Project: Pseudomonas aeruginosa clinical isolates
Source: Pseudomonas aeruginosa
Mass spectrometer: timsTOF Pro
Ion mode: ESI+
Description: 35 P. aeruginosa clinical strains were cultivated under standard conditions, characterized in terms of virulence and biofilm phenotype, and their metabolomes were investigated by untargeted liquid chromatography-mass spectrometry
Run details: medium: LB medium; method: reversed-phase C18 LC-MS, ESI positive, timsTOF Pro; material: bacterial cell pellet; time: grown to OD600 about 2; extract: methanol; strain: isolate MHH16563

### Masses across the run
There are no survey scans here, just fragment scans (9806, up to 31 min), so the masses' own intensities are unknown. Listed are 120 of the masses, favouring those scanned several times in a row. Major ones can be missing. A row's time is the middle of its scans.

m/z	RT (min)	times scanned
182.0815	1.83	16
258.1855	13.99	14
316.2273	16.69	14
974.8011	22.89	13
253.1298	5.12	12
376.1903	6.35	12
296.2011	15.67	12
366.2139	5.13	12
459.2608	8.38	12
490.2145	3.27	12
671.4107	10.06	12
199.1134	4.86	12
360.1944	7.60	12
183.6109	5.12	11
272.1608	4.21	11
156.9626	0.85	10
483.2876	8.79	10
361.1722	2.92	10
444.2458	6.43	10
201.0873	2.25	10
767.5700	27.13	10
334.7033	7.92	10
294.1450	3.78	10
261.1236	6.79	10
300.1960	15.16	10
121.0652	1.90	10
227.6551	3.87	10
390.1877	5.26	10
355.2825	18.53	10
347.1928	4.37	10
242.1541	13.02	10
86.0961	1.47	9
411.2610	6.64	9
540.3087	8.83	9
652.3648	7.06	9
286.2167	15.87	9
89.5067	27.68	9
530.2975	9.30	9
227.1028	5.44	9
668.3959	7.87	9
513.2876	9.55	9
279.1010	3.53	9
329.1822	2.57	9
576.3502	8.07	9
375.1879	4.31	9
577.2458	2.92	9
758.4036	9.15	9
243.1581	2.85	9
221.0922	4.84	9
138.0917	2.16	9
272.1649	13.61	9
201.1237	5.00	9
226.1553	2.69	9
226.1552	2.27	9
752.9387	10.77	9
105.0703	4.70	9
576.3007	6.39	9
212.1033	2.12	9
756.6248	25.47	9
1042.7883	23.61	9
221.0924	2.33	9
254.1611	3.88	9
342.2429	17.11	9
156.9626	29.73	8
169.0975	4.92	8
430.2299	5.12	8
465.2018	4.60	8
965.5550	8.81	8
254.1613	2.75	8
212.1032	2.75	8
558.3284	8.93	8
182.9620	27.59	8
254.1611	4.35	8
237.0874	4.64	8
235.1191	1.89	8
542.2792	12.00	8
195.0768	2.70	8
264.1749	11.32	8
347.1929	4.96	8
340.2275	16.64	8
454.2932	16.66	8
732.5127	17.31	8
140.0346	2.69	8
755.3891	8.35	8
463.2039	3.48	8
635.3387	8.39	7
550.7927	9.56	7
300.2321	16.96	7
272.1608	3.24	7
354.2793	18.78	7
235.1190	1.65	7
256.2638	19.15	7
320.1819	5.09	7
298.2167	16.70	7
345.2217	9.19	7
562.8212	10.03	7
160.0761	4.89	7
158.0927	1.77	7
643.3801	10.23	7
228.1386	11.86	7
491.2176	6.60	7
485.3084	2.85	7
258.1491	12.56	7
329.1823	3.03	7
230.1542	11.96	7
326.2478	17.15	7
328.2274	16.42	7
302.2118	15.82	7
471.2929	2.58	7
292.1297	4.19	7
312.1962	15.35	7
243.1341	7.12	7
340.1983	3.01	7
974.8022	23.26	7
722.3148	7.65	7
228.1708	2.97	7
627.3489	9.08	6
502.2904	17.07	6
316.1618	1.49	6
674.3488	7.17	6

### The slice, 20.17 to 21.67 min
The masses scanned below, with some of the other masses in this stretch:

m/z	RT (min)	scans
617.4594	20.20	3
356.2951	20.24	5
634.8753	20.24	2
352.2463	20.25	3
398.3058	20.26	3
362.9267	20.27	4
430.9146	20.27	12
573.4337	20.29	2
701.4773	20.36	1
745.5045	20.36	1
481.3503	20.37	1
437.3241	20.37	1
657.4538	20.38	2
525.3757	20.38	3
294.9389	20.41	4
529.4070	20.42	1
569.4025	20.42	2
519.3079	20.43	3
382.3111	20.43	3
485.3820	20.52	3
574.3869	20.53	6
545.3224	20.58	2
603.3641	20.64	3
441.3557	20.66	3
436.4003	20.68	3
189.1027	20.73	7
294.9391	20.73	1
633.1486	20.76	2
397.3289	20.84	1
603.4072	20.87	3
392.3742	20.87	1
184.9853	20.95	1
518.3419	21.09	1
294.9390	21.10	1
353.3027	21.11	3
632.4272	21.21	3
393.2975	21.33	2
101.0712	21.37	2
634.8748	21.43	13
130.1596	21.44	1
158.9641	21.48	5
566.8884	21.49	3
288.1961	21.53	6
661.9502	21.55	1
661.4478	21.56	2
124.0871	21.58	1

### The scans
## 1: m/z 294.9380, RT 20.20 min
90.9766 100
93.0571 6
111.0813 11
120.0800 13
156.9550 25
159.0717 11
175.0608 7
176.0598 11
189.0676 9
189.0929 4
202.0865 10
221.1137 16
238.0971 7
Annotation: Reads as salt cluster ion. This scan alone may not settle the call. Estimated probability 0.93.

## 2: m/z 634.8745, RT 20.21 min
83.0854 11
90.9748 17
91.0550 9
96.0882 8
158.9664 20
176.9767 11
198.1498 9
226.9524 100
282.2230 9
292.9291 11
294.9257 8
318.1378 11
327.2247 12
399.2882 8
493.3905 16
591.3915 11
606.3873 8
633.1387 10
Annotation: Reads as salt cluster ion. This scan alone may not settle the call. Estimated probability 0.78.

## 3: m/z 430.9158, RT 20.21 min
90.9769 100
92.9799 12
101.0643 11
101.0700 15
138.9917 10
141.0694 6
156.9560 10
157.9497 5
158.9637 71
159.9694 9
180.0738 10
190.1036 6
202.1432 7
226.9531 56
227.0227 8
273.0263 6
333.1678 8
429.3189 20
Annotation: Reads as salt cluster ion. Estimated probability 0.84.

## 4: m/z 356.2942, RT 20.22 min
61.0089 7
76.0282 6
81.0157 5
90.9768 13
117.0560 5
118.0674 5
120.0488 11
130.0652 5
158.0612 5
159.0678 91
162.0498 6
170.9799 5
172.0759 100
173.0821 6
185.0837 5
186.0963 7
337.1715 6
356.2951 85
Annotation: Fragments with one fitting formula: 130.0652 C9H8N+. Tentative formulas, best first: C24H38NO+, score 0.19.

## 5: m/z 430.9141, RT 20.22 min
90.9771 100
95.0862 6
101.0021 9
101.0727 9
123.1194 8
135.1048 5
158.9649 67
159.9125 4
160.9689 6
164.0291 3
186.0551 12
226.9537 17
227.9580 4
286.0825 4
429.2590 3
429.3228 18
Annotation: Reads as salt cluster ion. Estimated probability 0.84.

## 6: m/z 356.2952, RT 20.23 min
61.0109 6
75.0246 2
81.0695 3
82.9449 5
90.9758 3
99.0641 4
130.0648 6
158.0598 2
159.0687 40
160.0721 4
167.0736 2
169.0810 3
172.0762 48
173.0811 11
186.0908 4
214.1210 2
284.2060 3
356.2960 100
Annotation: Tentative formulas, best first: C24H38NO+, score 0.79. Top candidate: [M+H]+ of C24H37NO. If C24H38NO+: fragments: 186.0908 C12H12NO+, 172.0762 C11H10NO+, 158.0598 C10H8NO+, 130.0648 C9H8N+, 81.0695 C6H9+.

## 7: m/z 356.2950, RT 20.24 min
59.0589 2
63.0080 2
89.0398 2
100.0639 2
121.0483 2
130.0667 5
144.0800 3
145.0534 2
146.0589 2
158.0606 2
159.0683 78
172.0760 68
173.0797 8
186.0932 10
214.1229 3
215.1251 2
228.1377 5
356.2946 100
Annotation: Ion C24H38NO+, likely [M+H]+ of C24H37NO; structure open. Estimated probability 0.97. Class: Quinolines and derivatives.
Peaks: 356.2946: precursor | 228.1377: C15H18NO+ | 214.1229: C14H16NO+ | 172.0760: C11H10NO+ | 159.0683: C10H9NO+•
Chance of each structure for C24H37NO [M+H]+: 0.16 CCCCCCCCCCCCCCCc1cc(=O)c2ccccc2[nH]1 (in silico) | 0.84 something else

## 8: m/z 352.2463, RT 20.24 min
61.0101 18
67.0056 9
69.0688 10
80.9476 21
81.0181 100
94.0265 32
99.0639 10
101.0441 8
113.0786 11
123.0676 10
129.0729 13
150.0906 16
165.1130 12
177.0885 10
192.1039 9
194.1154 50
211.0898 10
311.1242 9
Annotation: Ion C18H35NNaO4+, likely [M+Na]+ of C18H35NO4; structure open. This scan alone may not settle the call. Estimated probability 0.71.
Peaks: 194.1154: C9H17NNaO2+ | 177.0885: C9H14NaO2+ | 165.1130: C7H17O4+ | 94.0265: C3H5NNaO+
Chance of each structure for C18H35NO4 [M+Na]+: 0.11 CCCCCCCCC1OOC(CCCCCCCC(N)=O)O1 (in silico) | 0.89 something else

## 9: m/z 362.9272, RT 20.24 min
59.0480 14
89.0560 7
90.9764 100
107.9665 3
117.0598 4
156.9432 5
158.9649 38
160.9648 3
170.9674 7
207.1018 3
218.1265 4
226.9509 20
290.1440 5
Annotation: Reads as salt cluster ion. Estimated probability 0.94.

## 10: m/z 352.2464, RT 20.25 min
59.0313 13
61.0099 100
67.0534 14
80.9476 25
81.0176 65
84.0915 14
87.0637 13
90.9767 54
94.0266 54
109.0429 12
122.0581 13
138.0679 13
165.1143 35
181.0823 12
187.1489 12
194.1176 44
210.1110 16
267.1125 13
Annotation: Best ion formula, uncertain: C18H35NNaO4+. This scan alone may not settle the call. Much of the strong signal is not assigned to this ion.

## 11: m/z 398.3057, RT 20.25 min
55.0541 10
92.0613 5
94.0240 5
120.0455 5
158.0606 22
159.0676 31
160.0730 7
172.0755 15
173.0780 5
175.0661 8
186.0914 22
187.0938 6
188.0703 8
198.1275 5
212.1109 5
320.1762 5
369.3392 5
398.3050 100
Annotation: Best ion formula, uncertain: C26H40NO2+. Estimated probability 0.82.
Peaks: 398.3050: precursor | 198.1275: C14H16N+ | 188.0703: C11H10NO2+ | 186.0914: C12H12NO+ | 172.0755: C11H10NO+ | 159.0676: C10H9NO+• | 158.0606: C10H8NO+ | 120.0455: C7H6NO+ | 92.0613: C7H8+• | 55.0541: C4H7+

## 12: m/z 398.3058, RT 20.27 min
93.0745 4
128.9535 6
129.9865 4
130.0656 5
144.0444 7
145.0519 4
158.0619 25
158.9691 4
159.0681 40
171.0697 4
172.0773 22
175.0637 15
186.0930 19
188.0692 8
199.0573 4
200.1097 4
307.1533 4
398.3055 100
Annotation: Best ion formula, uncertain: C26H40NO2+.

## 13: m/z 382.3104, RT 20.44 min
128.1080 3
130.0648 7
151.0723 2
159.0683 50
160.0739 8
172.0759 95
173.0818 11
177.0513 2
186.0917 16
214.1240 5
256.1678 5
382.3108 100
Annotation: Ion C26H40NO+, likely [M+H]+ of C26H39NO; structure open. Estimated probability 0.97. Class: Quinolines and derivatives.
Peaks: 382.3108: precursor | 214.1240: C14H16NO+ | 186.0917: C12H12NO+ | 172.0759: C11H10NO+ | 159.0683: C10H9NO+• | 130.0648: C9H8N+
Chance of each structure for C26H39NO [M+H]+: 0.13 CCCCCCC=CCCCCCCCCCc1cc(=O)c2ccccc2[nH]1 (in silico) | 0.87 something else

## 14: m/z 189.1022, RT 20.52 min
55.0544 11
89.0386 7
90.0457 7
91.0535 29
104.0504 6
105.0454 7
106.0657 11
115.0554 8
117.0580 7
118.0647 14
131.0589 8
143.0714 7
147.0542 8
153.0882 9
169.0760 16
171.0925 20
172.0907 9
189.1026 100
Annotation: Ion C11H13N2O+, likely [M+H]+ of C11H12N2O; structure open. Estimated probability 0.90.
Peaks: 189.1026: precursor | 171.0925: C11H11N2+ (H2O lost) | 118.0647: C8H8N+ (C3H5NO lost) | 117.0580: C8H7N+• | 115.0554: C9H7+ (C2H6N2O lost) | 106.0657: C7H8N+ (C4H5NO lost) | 105.0454: C6H5N2+ (C5H8O lost) | 104.0504: C7H6N+ (C4H7NO lost) | 91.0535: C7H7+ (C4H6N2O lost) | 90.0457: C7H6+• | 89.0386: C7H5+ | 55.0544: C4H7+
Chance of each structure for C11H12N2O [M+H]+: 0.34 Antipyrine, Cc1cc(=O)n(-c2ccccc2)n1C | 0.66 something else

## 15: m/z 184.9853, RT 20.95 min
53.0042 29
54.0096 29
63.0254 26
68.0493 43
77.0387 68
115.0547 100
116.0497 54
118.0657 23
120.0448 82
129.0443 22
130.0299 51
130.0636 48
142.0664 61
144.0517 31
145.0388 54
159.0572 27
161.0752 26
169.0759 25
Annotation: No confident match or formula.

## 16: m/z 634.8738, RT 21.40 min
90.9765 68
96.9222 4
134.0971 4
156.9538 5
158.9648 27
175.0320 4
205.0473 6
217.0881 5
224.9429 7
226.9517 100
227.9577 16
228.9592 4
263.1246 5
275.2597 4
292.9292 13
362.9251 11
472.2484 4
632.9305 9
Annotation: Reads as salt cluster ion. Estimated probability 0.80.

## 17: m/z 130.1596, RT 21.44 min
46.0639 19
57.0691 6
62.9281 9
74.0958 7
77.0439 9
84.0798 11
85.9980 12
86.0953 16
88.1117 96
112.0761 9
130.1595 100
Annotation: Composition C8H20N+; not identified further. This scan alone may not settle the call. Estimated probability 0.96.
Peaks: 130.1595: precursor | 88.1117: C5H14N+ (C3H6 lost) | 74.0958: C4H12N+ (C4H8 lost) | 57.0691: C4H9+ (C4H11N lost)

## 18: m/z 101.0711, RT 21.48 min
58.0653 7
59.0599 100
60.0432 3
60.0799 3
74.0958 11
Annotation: Ion C4H9N2O+, likely [M+H]+ of C4H8N2O; structure open. Estimated probability 0.82. Class: Carboxylic acids and derivatives.
Peaks: 59.0599: C2H7N2+ (C2H2O lost) | 58.0653: C3H8N+ (HNCO lost)
Chance of each structure for C4H8N2O [M+H]+: 0.20 N-(1-aminoethylidene)acetamide, CC(=O)N=C(C)N | 0.05 N-(methyliminomethyl)acetamide, CN=CNC(C)=O | 0.75 something else

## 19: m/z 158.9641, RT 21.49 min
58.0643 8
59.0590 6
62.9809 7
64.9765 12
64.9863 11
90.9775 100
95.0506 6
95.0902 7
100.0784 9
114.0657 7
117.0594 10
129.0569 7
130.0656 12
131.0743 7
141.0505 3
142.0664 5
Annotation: Reads as salt cluster ion. Estimated probability 0.80.

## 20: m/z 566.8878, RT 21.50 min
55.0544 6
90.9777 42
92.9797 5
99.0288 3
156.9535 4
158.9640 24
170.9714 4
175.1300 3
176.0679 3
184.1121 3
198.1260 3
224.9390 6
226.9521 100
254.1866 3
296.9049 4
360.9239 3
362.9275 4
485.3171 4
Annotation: Reads as salt cluster ion. Estimated probability 0.80.

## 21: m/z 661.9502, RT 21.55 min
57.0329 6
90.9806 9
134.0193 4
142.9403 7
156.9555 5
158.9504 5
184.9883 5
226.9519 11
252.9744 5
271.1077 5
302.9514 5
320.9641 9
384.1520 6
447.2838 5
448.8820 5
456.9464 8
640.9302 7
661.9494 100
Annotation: Reads as inorganic or metal-containing ion. Estimated probability 0.65.

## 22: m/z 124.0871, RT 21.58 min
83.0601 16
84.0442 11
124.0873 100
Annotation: Composition C6H10N3+; not identified further. Estimated probability 0.97. Class: Diazines. This scan alone may not settle the call.
Peaks: 124.0873: precursor | 83.0601: C4H7N2+ (C2H3N lost)

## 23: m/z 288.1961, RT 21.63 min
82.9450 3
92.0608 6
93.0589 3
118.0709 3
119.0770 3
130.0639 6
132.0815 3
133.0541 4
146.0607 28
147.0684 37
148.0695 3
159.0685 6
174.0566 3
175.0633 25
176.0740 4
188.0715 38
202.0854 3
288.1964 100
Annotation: Composition C18H26NO2+; not identified further. Estimated probability 1.00.
Peaks: 288.1964: precursor | 188.0715: C11H10NO2+ | 175.0633: C10H9NO2+• | 159.0685: C10H9NO+• | 147.0684: C9H9NO+• | 146.0607: C9H8NO+ | 132.0815: C9H10N+

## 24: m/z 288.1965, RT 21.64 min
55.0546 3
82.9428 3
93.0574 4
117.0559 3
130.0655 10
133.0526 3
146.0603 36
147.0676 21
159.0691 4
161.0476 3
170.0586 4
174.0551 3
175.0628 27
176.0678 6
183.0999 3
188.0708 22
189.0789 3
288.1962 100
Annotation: Composition C18H26NO2+; not identified further. Estimated probability 1.00. Class: Quinolines and derivatives.
Peaks: 288.1962: precursor | 188.0708: C11H10NO2+ | 175.0628: C10H9NO2+• | 174.0551: C10H8NO2+ | 147.0676: C9H9NO+• | 146.0603: C9H8NO+ | 130.0655: C9H8N+ | 93.0574: C6H7N+• | 55.0546: C4H7+

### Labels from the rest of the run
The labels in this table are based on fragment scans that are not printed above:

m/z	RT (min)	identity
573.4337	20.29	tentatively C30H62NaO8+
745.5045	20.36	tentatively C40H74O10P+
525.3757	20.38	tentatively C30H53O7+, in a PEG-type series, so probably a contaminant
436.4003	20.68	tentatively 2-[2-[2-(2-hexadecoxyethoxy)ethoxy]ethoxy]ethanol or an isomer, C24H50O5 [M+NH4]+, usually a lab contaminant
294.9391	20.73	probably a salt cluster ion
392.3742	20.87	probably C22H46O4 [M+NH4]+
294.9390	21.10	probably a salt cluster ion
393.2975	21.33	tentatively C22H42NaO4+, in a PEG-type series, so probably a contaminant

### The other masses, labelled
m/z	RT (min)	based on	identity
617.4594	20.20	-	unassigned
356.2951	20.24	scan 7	probably C24H37NO [M+H]+
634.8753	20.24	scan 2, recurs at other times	probably a salt cluster ion (perhaps background, or a peak's tail)
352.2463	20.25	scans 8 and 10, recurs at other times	probably C18H35NO4 [M+Na]+ (perhaps background, or a peak's tail)
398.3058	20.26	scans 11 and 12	tentatively C26H40NO2+
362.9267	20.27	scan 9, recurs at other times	probably a salt cluster ion (perhaps background, or a peak's tail)
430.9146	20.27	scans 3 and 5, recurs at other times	probably a salt cluster ion (perhaps background, or a peak's tail)
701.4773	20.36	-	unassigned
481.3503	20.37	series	probably an ethoxylated polymer, one of a series 44.026 Da apart in neutral mass
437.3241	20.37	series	probably an ethoxylated polymer, one of a series 44.026 Da apart in neutral mass
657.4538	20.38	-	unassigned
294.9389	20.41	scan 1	probably a salt cluster ion
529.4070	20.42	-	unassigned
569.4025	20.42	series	probably an ethoxylated polymer, one of a series 44.026 Da apart in neutral mass
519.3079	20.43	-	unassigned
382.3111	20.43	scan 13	probably C26H39NO [M+H]+
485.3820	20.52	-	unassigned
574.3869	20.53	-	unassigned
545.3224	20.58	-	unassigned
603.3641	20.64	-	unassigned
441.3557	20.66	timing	probably [M+Na]+ of the molecule that gives 436.4003 (C24H50O5), usually a lab contaminant
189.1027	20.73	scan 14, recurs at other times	probably C11H12N2O [M+H]+ (perhaps background, or a peak's tail)
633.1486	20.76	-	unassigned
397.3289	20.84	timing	probably [M+Na]+ of the molecule that gives 392.3742 (C22H46O4)
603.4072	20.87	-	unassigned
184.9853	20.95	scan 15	unassigned
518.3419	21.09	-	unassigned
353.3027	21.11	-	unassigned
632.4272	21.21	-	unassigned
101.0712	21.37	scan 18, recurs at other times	probably C4H8N2O [M+H]+ (perhaps background, or a peak's tail)
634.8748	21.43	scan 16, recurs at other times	probably a salt cluster ion (perhaps background, or a peak's tail)
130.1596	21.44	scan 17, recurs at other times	probably C8H20N+ (perhaps background, or a peak's tail)
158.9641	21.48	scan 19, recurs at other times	probably a salt cluster ion (perhaps background, or a peak's tail)
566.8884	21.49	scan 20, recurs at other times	probably a salt cluster ion (perhaps background, or a peak's tail)
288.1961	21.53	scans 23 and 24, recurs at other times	C18H26NO2+ (perhaps background, or a peak's tail)
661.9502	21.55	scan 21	probably an inorganic or metal-containing ion
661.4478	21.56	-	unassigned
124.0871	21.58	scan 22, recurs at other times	probably C6H10N3+ (perhaps background, or a peak's tail)

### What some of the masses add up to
- At 20.68 min, 2 masses probably come from one molecule, tentatively 2-[2-[2-(2-hexadecoxyethoxy)ethoxy]ethoxy]ethanol or an isomer (C24H50O5), usually a lab contaminant: 436.4003 [M+NH4]+ and 441.3557 [M+Na]+.
- At 20.87 min, 2 masses probably come from one molecule, C22H46O4: 392.3742 [M+NH4]+ and 397.3289 [M+Na]+.